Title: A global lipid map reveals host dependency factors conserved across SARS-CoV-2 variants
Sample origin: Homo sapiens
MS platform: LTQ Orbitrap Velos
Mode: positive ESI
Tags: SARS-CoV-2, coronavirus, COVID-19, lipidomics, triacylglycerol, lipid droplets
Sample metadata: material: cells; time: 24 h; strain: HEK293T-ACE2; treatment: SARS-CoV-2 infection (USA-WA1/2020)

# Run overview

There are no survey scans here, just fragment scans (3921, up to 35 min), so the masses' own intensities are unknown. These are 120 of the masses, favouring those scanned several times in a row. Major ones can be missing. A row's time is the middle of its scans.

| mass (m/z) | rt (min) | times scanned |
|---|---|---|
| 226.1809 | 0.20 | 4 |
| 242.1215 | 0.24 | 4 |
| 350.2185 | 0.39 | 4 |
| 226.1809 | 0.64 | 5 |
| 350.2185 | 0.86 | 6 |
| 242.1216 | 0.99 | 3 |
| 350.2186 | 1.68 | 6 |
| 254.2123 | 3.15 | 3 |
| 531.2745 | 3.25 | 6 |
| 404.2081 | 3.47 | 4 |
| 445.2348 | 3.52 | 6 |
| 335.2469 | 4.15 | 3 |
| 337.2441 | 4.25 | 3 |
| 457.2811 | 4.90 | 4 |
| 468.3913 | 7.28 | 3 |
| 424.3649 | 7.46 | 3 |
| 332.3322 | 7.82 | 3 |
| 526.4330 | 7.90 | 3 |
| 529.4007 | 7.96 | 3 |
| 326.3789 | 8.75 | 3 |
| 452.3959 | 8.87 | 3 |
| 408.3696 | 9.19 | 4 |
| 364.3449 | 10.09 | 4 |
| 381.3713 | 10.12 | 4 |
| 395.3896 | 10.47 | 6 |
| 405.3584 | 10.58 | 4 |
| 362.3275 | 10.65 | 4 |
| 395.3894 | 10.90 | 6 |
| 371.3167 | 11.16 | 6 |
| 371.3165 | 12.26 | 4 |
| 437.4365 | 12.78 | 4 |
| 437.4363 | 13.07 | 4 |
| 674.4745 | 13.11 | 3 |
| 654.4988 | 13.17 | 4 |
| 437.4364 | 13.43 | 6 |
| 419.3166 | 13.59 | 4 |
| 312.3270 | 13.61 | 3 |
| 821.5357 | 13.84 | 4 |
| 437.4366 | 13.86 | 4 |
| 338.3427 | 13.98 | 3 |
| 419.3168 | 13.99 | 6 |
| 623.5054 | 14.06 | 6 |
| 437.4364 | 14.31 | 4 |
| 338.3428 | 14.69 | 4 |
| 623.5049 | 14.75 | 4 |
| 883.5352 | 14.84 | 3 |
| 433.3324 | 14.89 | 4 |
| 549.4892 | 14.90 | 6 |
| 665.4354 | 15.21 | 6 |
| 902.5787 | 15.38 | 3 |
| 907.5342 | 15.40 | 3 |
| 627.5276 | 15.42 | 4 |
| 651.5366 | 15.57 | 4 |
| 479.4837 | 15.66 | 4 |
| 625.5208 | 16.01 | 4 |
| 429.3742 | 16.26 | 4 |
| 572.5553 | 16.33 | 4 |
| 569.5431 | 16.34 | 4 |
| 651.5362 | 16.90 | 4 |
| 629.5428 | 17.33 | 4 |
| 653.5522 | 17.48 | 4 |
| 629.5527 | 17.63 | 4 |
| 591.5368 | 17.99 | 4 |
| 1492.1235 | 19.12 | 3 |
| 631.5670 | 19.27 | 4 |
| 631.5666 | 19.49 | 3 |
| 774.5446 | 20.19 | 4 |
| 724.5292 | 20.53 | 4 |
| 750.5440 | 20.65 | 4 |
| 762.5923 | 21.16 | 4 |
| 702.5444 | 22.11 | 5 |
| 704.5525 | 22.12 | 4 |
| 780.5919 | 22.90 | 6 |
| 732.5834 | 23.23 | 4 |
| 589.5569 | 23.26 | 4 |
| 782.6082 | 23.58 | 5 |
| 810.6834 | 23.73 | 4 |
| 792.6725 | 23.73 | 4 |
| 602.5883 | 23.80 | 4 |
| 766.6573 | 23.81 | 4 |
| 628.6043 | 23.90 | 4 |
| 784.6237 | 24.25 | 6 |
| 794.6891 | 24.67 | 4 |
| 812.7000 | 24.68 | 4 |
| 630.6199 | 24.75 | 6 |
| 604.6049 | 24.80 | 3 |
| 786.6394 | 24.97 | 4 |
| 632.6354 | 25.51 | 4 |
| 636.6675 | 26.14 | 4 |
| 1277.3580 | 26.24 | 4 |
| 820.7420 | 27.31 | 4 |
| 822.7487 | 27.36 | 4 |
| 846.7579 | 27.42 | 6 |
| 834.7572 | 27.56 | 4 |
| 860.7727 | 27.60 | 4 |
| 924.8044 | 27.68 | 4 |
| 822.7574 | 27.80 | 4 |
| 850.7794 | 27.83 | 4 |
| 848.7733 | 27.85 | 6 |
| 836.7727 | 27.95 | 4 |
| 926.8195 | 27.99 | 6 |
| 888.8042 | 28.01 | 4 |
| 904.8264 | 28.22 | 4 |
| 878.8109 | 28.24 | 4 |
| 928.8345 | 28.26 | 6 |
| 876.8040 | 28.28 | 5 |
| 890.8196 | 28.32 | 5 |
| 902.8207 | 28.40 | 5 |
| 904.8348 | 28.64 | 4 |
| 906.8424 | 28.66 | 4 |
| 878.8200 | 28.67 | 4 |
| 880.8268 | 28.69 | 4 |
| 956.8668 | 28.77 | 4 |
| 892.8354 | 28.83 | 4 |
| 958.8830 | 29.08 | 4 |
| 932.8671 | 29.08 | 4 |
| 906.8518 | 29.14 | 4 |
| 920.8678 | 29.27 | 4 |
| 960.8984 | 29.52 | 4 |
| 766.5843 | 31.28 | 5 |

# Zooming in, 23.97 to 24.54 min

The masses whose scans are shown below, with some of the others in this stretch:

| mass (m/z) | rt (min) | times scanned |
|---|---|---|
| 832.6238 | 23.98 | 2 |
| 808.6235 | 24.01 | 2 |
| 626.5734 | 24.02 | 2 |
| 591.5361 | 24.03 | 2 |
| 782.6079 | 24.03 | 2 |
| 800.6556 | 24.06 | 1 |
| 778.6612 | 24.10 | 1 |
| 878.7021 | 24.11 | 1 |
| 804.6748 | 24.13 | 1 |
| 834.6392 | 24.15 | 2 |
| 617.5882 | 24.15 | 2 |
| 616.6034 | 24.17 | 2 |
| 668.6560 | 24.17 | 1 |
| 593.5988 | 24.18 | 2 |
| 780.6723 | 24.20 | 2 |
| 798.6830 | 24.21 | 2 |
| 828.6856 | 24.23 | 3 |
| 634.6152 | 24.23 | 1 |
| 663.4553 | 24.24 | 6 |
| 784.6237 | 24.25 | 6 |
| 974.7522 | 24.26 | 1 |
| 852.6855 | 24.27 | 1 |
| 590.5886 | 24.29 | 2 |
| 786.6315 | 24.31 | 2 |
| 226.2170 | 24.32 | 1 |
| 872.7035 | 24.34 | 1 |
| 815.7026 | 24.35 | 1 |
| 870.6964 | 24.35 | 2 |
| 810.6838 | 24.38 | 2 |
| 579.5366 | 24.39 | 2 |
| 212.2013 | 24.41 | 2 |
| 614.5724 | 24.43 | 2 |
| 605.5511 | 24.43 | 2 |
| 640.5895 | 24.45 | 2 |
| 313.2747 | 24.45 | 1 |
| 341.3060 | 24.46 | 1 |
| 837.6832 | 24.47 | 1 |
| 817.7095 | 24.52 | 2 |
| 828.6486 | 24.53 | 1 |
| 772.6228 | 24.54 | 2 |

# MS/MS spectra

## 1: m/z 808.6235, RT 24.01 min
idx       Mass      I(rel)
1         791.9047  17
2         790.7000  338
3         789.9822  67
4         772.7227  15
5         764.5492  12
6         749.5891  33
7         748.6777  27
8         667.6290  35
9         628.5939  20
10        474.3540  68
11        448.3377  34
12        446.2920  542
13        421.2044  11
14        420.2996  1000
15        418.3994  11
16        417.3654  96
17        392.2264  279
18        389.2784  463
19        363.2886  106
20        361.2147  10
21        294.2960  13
Ion formula C47H87NO7P+; adduct and structure open. This scan alone may not settle the call.

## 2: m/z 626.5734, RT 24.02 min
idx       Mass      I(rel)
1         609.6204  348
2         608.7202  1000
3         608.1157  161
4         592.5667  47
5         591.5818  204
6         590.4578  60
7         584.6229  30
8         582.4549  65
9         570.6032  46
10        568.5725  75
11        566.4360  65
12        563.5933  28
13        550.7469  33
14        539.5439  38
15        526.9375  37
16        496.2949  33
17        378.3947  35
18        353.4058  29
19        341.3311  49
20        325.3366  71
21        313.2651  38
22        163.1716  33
Best ion formula, uncertain: C38H76NO5+. This scan alone may not settle the call. Much of the strong signal is not assigned to this ion.

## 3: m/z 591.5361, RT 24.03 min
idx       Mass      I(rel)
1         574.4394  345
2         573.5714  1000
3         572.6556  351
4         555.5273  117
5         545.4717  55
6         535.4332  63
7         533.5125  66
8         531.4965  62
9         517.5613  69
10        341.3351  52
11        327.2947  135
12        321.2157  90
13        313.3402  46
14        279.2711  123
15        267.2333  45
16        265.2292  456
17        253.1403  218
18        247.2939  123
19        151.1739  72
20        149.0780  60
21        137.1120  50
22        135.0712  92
Ion formula C38H71O4+; adduct and structure open. This scan alone may not settle the call. Much of the strong signal is not assigned to this ion.

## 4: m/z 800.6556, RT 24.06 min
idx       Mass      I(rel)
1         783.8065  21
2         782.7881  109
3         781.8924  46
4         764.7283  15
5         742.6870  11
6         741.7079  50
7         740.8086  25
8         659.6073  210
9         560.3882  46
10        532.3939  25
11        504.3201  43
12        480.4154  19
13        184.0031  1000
Best ion formula, uncertain: C46H91NO7P+. This scan alone may not settle the call.

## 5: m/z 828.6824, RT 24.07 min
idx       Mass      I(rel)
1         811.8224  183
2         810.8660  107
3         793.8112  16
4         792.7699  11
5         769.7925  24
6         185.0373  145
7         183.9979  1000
Best ion formula, uncertain: C48H95NO7P+. This scan alone may not settle the call. Much of the strong signal is not assigned to this ion.

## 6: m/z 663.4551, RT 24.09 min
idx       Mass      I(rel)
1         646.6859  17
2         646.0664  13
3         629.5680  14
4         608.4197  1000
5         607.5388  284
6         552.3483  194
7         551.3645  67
Ion formula C42H64O4P+; adduct and structure open. This scan alone may not settle the call.

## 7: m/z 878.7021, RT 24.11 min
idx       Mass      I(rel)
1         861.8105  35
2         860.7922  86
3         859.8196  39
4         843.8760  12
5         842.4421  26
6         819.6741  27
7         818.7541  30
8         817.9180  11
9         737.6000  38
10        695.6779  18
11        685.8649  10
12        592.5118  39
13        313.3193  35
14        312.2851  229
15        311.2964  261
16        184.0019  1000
Likely formula C52H98NO8P ([M+H-H2O]+, ion C52H97NO7P+).
Fragment ions: 184.0019 = C3H7NO6P+ | 311.2964 = C20H39O2+

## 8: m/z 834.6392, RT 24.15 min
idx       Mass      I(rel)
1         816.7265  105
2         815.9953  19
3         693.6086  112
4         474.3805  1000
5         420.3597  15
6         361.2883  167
Ion formula C49H89NO7P+; adduct and structure open. This scan alone may not settle the call.

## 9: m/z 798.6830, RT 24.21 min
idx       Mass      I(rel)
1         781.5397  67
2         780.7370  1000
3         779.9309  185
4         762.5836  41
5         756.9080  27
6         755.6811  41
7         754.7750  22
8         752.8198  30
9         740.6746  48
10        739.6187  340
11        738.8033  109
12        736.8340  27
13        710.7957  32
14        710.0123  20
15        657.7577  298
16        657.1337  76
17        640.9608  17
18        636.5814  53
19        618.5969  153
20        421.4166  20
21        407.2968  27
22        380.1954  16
Best ion formula, uncertain: C47H92NO8+. This scan alone may not settle the call. Much of the strong signal is not assigned to this ion.

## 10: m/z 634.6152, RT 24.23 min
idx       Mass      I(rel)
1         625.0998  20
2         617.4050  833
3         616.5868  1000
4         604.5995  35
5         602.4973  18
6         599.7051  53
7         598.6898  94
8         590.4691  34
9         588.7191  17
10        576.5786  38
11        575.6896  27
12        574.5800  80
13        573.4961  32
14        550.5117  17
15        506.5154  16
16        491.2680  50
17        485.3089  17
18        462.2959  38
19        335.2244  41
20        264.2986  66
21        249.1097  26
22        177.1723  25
Best ion formula, uncertain: C41H80NO3+. This scan alone may not settle the call. Much of the strong signal is not assigned to this ion.

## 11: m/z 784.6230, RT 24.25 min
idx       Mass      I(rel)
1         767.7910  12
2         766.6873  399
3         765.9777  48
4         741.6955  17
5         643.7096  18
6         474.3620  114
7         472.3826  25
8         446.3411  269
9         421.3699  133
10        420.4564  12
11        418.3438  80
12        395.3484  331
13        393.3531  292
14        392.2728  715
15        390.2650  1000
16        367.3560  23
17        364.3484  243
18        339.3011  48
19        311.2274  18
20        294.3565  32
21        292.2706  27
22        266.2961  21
Likely the lipid PE O-40:3 (C45H86NO7P, [M+H]+).
Fragment ions: 390.2650 = C23H36NO4+ | 393.3531 = C29H45+ | 421.3699 = C27H49O3+ | 446.3411 = C24H49NO4P+

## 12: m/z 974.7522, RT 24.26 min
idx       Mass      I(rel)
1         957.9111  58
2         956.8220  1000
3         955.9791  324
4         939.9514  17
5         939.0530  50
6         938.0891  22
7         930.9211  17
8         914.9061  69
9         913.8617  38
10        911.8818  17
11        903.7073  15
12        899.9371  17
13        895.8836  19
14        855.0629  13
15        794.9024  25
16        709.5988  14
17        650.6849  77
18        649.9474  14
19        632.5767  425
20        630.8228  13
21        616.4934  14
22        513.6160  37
Best ion formula, uncertain: C54H104NO13+. This scan alone may not settle the call. Much of the strong signal is not assigned to this ion.

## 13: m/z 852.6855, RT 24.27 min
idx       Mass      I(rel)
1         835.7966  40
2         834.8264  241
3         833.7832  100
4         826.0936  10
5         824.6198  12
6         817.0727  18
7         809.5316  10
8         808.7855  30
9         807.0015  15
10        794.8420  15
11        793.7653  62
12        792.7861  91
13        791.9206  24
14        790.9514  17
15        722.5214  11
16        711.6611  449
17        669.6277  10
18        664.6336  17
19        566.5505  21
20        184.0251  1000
Best ion formula, uncertain: C50H95NO7P+. This scan alone may not settle the call.

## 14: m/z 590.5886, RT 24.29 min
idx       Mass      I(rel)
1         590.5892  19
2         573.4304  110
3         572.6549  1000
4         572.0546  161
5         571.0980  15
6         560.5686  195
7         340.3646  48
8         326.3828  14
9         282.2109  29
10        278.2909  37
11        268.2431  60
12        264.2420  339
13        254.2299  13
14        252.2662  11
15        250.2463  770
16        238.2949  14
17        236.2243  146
Ion formula C39H76NO2+; adduct and structure open. This scan alone may not settle the call. Much of the strong signal is not assigned to this ion.

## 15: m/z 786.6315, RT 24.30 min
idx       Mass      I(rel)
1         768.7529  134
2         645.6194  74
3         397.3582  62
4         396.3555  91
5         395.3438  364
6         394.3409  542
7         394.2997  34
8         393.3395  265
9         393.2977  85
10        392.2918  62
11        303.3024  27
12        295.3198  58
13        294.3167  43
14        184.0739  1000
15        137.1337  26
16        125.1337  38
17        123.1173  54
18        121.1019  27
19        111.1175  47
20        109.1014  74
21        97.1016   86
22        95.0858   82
By mass alone: 123.1173 C9H15+, 109.1014 C8H13+, 97.1016 C7H13+, 95.0858 C7H11+. Formula: undetermined. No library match.

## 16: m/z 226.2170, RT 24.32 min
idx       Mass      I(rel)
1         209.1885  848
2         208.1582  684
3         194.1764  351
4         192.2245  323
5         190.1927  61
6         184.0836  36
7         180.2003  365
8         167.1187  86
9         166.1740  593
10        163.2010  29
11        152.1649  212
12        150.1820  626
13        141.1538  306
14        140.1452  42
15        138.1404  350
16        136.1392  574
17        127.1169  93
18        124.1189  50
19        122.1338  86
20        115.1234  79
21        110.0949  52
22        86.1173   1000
Best ion formula, uncertain: C14H28NO+. Much of the strong signal is not assigned to this ion.

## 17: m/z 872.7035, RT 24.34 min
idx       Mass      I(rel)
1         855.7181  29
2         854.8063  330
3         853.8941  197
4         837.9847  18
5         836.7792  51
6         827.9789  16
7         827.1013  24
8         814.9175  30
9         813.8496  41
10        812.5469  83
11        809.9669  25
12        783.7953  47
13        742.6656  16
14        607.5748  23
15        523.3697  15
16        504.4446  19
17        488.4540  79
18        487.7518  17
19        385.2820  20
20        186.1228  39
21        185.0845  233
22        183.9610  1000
Best ion formula, uncertain: C50H97NO8P+. What was isolated is the M+2 isotope of that ion.

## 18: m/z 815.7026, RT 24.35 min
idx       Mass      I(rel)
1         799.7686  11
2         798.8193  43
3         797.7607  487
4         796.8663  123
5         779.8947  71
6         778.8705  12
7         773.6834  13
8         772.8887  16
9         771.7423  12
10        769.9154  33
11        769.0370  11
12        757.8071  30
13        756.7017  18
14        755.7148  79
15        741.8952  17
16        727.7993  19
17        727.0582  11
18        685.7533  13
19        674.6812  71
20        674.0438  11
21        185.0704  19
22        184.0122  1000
Best ion formula, uncertain: C47H96N2O6P+.

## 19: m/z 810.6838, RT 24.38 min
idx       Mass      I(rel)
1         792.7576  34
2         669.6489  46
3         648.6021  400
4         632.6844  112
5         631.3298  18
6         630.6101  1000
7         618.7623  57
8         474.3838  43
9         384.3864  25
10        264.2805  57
Likely the lipid HexCer 42:1;O3 (C48H93NO9, [M+H-H2O]+).
Fragment ions: 630.6101 = C46H78+•

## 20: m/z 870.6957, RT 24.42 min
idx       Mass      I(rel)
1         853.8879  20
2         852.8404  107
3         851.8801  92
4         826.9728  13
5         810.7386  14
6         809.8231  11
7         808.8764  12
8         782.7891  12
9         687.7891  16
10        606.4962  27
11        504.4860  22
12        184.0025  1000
Ion formula C50H97NO8P+; adduct and structure open. This scan alone may not settle the call.

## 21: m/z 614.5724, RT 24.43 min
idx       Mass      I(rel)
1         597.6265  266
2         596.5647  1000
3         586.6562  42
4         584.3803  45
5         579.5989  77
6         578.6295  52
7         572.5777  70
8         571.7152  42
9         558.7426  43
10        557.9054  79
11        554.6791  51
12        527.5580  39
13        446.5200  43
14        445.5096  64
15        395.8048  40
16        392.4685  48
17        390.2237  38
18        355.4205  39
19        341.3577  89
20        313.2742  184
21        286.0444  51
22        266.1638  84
Likely the lipid Cer 37:0;O4 (C37H75NO5, [M+H]+).
Fragment ions: 313.2742 = C19H37O3+ | 596.5647 = C37H74NO4+ (loss of H2O)

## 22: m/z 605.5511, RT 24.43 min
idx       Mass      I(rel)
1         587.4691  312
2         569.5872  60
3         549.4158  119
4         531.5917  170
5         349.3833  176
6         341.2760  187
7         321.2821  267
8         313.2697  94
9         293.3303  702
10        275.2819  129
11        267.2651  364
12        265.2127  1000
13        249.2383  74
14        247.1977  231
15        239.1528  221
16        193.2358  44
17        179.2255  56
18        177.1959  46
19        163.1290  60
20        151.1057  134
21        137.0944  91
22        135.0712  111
Ion formula C39H73O4+; adduct and structure open. This scan alone may not settle the call. Much of the strong signal is not assigned to this ion.

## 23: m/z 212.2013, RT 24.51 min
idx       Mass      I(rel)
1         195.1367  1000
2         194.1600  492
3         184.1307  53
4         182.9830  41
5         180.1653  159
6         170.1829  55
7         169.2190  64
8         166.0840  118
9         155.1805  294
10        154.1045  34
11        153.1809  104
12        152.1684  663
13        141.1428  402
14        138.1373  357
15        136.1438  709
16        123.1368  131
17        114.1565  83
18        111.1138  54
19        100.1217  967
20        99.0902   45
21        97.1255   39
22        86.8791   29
Best ion formula, uncertain: C13H26NO+. Much of the strong signal is not assigned to this ion.

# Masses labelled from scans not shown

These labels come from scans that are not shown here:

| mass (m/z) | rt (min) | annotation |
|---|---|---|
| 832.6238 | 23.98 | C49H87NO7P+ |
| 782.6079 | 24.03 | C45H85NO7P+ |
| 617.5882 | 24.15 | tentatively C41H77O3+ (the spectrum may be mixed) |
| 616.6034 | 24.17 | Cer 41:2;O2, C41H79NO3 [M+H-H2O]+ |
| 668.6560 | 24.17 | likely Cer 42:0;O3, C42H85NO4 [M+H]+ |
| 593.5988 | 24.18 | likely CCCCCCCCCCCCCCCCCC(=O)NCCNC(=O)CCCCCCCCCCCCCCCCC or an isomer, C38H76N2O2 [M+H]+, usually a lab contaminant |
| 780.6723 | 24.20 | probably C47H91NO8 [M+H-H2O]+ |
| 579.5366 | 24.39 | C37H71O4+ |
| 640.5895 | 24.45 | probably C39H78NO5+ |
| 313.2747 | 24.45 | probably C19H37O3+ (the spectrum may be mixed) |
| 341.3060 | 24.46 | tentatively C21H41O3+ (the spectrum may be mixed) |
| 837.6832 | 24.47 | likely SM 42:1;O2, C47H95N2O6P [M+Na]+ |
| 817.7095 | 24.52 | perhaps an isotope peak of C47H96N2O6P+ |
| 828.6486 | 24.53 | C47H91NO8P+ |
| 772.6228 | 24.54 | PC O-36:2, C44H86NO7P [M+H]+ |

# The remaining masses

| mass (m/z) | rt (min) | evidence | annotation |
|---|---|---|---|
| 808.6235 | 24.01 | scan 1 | probably C47H87NO7P+ |
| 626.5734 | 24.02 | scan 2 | tentatively C38H76NO5+ (the spectrum may be mixed) |
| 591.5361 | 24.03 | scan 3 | probably C38H71O4+ (the spectrum may be mixed) |
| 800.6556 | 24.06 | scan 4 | tentatively C46H91NO7P+ |
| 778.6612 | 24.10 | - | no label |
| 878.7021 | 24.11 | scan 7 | probably C52H98NO8P [M+H-H2O]+ |
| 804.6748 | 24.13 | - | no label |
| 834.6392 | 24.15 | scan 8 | probably C49H89NO7P+ |
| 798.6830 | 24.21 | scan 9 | tentatively C47H92NO8+ (the spectrum may be mixed) |
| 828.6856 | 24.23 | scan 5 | tentatively C48H95NO7P+ (the spectrum may be mixed) |
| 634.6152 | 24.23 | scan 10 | tentatively C41H80NO3+ (the spectrum may be mixed) |
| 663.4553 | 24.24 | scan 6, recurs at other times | probably C42H64O4P+ (perhaps background, or a peak's tail) |
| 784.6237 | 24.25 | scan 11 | likely PE O-40:3, C45H86NO7P [M+H]+ |
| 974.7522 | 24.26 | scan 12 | tentatively C54H104NO13+ (the spectrum may be mixed) |
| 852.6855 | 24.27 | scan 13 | tentatively C50H95NO7P+ |
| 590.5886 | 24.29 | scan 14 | probably C39H76NO2+ (the spectrum may be mixed) |
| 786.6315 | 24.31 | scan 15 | no label |
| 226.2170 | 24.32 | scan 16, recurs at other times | tentatively C14H28NO+ (the spectrum may be mixed) (perhaps background, or a peak's tail) |
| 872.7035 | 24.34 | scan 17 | perhaps an isotope peak of C50H97NO8P+ |
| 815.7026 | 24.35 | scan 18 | tentatively C47H96N2O6P+ |
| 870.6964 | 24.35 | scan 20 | probably C50H97NO8P+ |
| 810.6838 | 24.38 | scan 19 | likely HexCer 42:1;O3, C48H93NO9 [M+H-H2O]+ |
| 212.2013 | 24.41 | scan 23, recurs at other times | tentatively C13H26NO+ (the spectrum may be mixed) (perhaps background, or a peak's tail) |
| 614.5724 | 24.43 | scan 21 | likely Cer 37:0;O4, C37H75NO5 [M+H]+ |
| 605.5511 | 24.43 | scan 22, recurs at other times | probably C39H73O4+ (the spectrum may be mixed) (perhaps background, or a peak's tail) |